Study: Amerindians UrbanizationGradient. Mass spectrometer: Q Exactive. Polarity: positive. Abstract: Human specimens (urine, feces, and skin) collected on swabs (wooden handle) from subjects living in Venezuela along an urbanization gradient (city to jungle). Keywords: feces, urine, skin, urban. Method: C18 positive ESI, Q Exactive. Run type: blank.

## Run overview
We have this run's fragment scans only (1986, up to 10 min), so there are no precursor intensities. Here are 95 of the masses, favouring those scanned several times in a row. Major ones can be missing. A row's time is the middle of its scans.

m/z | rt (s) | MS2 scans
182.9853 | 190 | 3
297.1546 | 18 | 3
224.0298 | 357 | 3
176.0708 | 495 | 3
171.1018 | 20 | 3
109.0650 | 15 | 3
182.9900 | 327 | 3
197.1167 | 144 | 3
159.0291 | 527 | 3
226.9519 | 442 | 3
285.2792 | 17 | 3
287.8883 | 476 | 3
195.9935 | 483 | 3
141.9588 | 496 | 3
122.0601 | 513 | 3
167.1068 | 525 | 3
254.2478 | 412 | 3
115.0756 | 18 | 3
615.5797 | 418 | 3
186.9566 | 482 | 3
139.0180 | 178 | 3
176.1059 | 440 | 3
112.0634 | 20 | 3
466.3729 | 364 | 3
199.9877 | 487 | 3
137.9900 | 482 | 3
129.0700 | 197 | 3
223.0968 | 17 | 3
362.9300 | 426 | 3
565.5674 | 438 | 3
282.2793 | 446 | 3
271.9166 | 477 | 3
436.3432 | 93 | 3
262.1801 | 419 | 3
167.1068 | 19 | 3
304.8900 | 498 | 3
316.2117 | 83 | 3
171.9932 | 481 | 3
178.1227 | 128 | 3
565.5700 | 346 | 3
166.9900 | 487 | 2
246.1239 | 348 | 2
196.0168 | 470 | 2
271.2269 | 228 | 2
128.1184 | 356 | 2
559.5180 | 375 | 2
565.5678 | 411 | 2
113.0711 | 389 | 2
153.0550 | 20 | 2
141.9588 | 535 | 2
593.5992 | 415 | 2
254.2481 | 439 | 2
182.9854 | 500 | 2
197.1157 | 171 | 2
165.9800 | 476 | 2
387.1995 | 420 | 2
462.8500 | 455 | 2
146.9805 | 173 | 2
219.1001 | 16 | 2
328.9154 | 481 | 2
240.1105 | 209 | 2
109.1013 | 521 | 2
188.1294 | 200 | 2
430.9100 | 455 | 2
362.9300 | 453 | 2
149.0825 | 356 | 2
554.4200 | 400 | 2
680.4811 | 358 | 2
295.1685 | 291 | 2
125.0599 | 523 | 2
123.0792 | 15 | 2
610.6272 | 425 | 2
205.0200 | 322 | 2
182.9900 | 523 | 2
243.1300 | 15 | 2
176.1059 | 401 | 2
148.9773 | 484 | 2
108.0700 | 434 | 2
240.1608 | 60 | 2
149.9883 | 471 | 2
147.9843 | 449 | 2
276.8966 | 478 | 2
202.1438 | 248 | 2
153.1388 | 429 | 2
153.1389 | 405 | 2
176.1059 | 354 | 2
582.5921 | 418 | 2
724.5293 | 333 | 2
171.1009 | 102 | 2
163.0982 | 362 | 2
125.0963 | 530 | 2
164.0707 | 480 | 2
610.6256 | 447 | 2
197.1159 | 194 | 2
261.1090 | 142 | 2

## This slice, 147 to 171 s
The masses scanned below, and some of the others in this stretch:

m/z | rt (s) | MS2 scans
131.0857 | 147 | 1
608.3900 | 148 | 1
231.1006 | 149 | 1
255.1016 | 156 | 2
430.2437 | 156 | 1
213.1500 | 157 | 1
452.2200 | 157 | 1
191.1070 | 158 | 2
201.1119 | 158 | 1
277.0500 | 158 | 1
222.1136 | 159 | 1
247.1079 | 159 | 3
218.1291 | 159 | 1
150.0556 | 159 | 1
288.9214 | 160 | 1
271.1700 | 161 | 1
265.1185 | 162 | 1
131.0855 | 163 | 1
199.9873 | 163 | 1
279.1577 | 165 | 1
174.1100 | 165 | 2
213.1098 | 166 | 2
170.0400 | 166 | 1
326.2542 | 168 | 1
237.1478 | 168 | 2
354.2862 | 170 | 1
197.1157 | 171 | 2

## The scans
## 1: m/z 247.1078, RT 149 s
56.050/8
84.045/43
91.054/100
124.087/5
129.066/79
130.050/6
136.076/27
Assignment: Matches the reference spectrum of Antineoplaston A10. Formula C13H14N2O3, ion [M+H]+, structure O=C1CCC(NC(=O)Cc2ccccc2)C(=O)N1. Class: Organic acids and derivatives / Carboxylic acids and derivatives.
Assigned peaks: 56.050 C3H6N+; 84.045 C4H6NO+; 91.054 C7H7+ benzyl/tropylium; 129.066 C5H9N2O2+ (*NC1CCC(=O)NC1=O); 136.076 C8H10NO+ (*NC(=O)Cc1ccccc1)

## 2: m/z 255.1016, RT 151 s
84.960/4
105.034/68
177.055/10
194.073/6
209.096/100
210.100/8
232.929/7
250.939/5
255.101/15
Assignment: [M+H]+, C16H14O3, CC(C(=O)O)c1cccc(C(=O)c2ccccc2)c1, Ketoprofen [level 2]. Class: Benzenoids > Benzene and substituted derivatives.
Assigned peaks: 105.034 C7H5O+ benzoyl; 177.055 C10H9O3+ (*C(=O)c1cccc(C(C)C(=O)O)c1); 209.096 C15H13O+; 255.101 precursor

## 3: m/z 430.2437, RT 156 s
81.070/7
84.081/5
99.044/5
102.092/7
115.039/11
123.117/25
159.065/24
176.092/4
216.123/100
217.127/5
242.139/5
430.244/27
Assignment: Likely COC(=O)CCC(=O)OCCN1C(C)(C)CC(OC(=O)CCC(=O)OC)CC1(C)C (C21H35NO8, [M+H]+). Likely class: Carboxylic acids and derivatives.
Assigned peaks: 81.070 C6H9+; 84.081 C5H10N+ tetrahydropyridinium (piperidine type); 99.044 C5H7O2+; 102.092 C5H12NO+; 115.039 C5H7O3+ (*C(=O)CCC(=O)OC); 123.117 C9H15+; 159.065 C7H11O4+ (*CCOC(=O)CCC(=O)OC); 176.092 C7H14NO4+; 216.123 C10H18NO4+; 242.139 C12H20NO4+; 430.244 precursor
Ranked candidates for C21H35NO8 [M+H]+: COC(=O)CCC(=O)OCCN1C(C)(C)CC(OC(=O)CCC(=O)OC)CC1(C)C: 0.78; something else: 0.22

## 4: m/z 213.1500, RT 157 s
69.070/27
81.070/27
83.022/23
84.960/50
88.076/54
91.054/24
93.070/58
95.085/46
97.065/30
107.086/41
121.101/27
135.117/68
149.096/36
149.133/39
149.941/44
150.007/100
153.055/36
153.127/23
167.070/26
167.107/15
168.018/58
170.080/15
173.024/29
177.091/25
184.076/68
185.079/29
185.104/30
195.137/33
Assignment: Small ions: 153.127 C10H17O+, 149.133 C11H17+, 135.117 C10H15+, 121.101 C9H13+, 107.086 C8H11+, 97.065 C6H9O+, 95.085 C7H11+, 93.070 C7H9+, 81.070 C6H9+, 69.070 C5H9+.

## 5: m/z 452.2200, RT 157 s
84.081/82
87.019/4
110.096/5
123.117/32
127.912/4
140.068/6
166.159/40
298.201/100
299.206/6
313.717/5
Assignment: Small ions: 166.159 C11H20N+, 123.117 C9H15+, 110.096 C7H12N+, 84.081 C5H10N+. Possible markers: 84.081 (lysine or pipecolate immonium).

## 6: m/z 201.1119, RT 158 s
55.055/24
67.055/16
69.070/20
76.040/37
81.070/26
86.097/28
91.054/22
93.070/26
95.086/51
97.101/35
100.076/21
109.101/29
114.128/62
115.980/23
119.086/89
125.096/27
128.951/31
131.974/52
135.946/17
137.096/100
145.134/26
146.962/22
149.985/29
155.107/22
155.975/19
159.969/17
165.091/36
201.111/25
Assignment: Mass differences fit 2 H2O to 165.091, CH2O2 to 155.107, CH2O2 + H2O to 137.096, C6H10O4 to 55.055. Small ions: 155.107 C9H15O2+, 137.096 C9H13O+, 109.101 C8H13+, 97.101 C7H13+, 95.086 C7H11+, 93.070 C7H9+, 81.070 C6H9+, 69.070 C5H9+, 67.055 C5H7+, 55.055 C4H7+.

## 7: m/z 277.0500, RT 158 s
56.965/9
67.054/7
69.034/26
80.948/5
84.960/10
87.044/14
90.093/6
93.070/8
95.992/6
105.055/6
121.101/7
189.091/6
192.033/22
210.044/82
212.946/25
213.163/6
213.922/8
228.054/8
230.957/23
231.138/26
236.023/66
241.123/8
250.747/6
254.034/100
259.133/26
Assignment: Small ions: 105.055 C4H9O3+, 93.070 C7H9+, 87.044 C4H7O2+, 69.034 C4H5O+, 67.054 C5H7+.

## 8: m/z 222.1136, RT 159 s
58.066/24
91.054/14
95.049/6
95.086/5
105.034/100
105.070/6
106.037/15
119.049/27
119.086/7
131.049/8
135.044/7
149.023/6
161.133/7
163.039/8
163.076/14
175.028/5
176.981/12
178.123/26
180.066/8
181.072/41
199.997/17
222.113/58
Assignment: Ion formula probably C12H16NO3+. This scan alone may not settle the call.
Assigned peaks: 58.066 C3H8N+; 91.054 C7H7+; 95.049 C6H7O+; 95.086 C7H11+; 105.034 C7H5O+; 105.070 C8H9+; 119.049 C8H7O+; 119.086 C9H11+; 131.049 C9H7O+; 135.044 C8H7O2+; 149.023 C8H5O3+; 163.039 C9H7O3+; 163.076 C10H11O2+; 178.123 C11H16NO+; 180.066 C9H10NO3+; 222.113 precursor

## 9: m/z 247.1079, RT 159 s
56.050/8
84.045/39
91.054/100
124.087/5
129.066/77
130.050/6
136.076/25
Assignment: Neutral formula C13H14N2O3 ([M+H]+); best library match Antineoplaston A10, SMILES O=C1CCC(NC(=O)Cc2ccccc2)C(=O)N1. Belongs to Organic acids and derivatives > Carboxylic acids and derivatives.
Assigned peaks: 56.050 C3H6N+; 84.045 C4H6NO+; 91.054 C7H7+ benzyl/tropylium; 129.066 C5H9N2O2+ (*NC1CCC(=O)NC1=O); 136.076 C8H10NO+ (*NC(=O)Cc1ccccc1)

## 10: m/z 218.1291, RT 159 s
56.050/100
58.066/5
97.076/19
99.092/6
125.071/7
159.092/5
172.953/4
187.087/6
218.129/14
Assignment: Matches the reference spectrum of Noramidopyrine. Formula C12H15N3O, ion [M+H]+, structure CNc1c(C)n(C)n(-c2ccccc2)c1=O. Stereochemistry is not determined. Compound class: Organoheterocyclic compounds > Azoles.
Assigned peaks: 56.050 C3H6N+; 58.066 C3H8N+; 97.076 C5H9N2+; 159.092 C10H11N2+; 218.129 precursor

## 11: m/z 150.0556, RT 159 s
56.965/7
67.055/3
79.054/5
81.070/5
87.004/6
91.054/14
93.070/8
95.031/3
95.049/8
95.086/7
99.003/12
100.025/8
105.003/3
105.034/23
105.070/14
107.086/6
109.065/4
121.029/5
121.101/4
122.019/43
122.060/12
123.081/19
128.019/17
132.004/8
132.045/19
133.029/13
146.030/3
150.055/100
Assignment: Ion formula C8H8NO2+; adduct and structure open.

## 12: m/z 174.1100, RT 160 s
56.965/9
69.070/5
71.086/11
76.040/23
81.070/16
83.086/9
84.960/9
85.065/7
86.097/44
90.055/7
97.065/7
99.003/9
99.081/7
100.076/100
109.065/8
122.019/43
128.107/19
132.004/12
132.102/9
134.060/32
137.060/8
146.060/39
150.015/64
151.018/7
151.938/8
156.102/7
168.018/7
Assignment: Small ions: 132.102 C6H14NO2+, 100.076 C5H10NO+.

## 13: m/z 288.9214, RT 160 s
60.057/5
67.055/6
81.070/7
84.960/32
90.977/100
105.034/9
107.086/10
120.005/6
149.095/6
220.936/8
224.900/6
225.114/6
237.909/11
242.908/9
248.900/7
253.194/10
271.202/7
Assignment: Reads as inorganic or metal-containing ion.

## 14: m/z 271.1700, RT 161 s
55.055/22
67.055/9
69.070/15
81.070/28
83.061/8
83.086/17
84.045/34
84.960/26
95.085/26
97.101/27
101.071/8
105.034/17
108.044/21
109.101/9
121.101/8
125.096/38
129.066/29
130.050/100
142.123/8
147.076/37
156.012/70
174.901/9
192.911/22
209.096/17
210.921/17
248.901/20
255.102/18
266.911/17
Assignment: Ion formula C18H23O2+; adduct and structure open. This scan alone may not settle the call. Much of the strong signal is not assigned to this ion.

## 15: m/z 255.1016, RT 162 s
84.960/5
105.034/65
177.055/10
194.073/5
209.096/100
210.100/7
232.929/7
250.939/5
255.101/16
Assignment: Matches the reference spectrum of Ketoprofen. Formula C16H14O3, ion [M+H]+, structure CC(C(=O)O)c1cccc(C(=O)c2ccccc2)c1. Compound class: Benzene and substituted derivatives.
Assigned peaks: 105.034 C7H5O+ benzoyl; 177.055 C10H9O3+ (*C(=O)c1cccc(C(C)C(=O)O)c1); 209.096 C15H13O+; 255.101 precursor

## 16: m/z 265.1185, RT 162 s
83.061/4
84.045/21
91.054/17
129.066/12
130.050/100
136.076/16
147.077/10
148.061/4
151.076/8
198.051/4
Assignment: Level 2: Phenylacetylglutamine | C13H16N2O4 | [M+H]+ | NC(=O)CCC(NC(=O)Cc1ccccc1)C(=O)O. (Organic acids and derivatives > Carboxylic acids and derivatives).
Assigned peaks: 83.061 C4H7N2+; 84.045 C4H6NO+; 91.054 C7H7+ benzyl/tropylium; 129.066 C5H9N2O2+; 130.050 C5H8NO3+ (*C(CCC(N)=O)C(=O)O); 136.076 C8H10NO+ (*NC(=O)Cc1ccccc1); 147.077 C5H11N2O3+ (*NC(CCC(N)=O)C(=O)O)

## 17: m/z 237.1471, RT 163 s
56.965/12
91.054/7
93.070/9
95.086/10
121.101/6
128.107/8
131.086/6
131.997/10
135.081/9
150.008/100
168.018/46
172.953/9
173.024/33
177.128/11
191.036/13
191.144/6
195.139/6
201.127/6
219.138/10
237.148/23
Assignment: Ion formula probably C12H22NaO3+. The call may need more than this one scan. Much of the strong signal is not assigned to this ion.

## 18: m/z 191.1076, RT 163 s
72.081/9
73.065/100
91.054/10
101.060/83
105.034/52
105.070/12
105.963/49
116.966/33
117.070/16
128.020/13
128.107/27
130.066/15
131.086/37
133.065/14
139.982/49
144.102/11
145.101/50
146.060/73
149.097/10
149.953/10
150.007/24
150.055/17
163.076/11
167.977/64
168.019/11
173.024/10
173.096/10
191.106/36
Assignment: Ion formula probably C12H15O2+.
Assigned peaks: 73.065 C4H9O+; 91.054 C7H7+; 101.060 C5H9O2+; 105.034 C7H5O+; 105.070 C8H9+; 117.070 C9H9+; 131.086 C10H11+; 133.065 C9H9O+; 145.101 C11H13+; 149.097 C10H13O+; 163.076 C10H11O2+; 173.096 C12H13O+; 191.106 precursor

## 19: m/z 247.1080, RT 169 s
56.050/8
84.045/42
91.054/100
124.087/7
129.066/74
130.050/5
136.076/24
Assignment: Level 2: Antineoplaston A10 | C13H14N2O3 | [M+H]+ | O=C1CCC(NC(=O)Cc2ccccc2)C(=O)N1. (Organic acids and derivatives / Carboxylic acids and derivatives).
Assigned peaks: 56.050 C3H6N+; 84.045 C4H6NO+; 91.054 C7H7+ benzyl/tropylium; 129.066 C5H9N2O2+ (*NC1CCC(=O)NC1=O); 136.076 C8H10NO+ (*NC(=O)Cc1ccccc1)

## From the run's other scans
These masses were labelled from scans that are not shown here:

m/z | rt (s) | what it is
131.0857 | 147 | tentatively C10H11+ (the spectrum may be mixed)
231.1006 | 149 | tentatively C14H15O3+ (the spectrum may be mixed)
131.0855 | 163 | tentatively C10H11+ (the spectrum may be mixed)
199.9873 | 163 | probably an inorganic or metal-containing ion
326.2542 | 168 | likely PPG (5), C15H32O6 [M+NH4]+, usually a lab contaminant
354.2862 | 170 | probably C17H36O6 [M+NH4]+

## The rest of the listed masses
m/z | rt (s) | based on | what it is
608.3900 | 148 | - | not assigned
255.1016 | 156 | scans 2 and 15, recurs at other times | putatively Ketoprofen, C16H14O3 [M+H]+ (perhaps background, or a peak's tail)
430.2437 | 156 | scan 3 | likely COC(=O)CCC(=O)OCCN1C(C)(C)CC(OC(=O)CCC(=O)OC)CC1(C)C, C21H35NO8 [M+H]+, usually a lab contaminant
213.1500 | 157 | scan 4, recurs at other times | not assigned (perhaps background, or a peak's tail)
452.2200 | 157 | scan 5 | not assigned
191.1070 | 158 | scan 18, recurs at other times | tentatively C12H15O2+ (perhaps background, or a peak's tail)
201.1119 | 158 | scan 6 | not assigned
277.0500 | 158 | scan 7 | not assigned
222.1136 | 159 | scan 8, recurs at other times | tentatively C12H16NO3+ (perhaps background, or a peak's tail)
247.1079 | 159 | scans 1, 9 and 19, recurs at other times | putatively Antineoplaston A10, C13H14N2O3 [M+H]+ (perhaps background, or a peak's tail)
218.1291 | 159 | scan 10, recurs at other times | putatively Noramidopyrine, C12H15N3O [M+H]+ (perhaps background, or a peak's tail)
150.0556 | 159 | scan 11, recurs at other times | probably C8H8NO2+ (perhaps background, or a peak's tail)
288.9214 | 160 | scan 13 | probably an inorganic or metal-containing ion
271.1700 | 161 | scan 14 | probably C18H23O2+ (the spectrum may be mixed)
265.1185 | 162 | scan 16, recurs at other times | putatively Phenylacetylglutamine, C13H16N2O4 [M+H]+ (perhaps background, or a peak's tail)
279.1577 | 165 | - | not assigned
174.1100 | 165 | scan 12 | not assigned
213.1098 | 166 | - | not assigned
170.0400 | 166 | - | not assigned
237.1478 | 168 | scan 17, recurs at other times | tentatively C12H22NaO3+ (the spectrum may be mixed) (perhaps background, or a peak's tail)
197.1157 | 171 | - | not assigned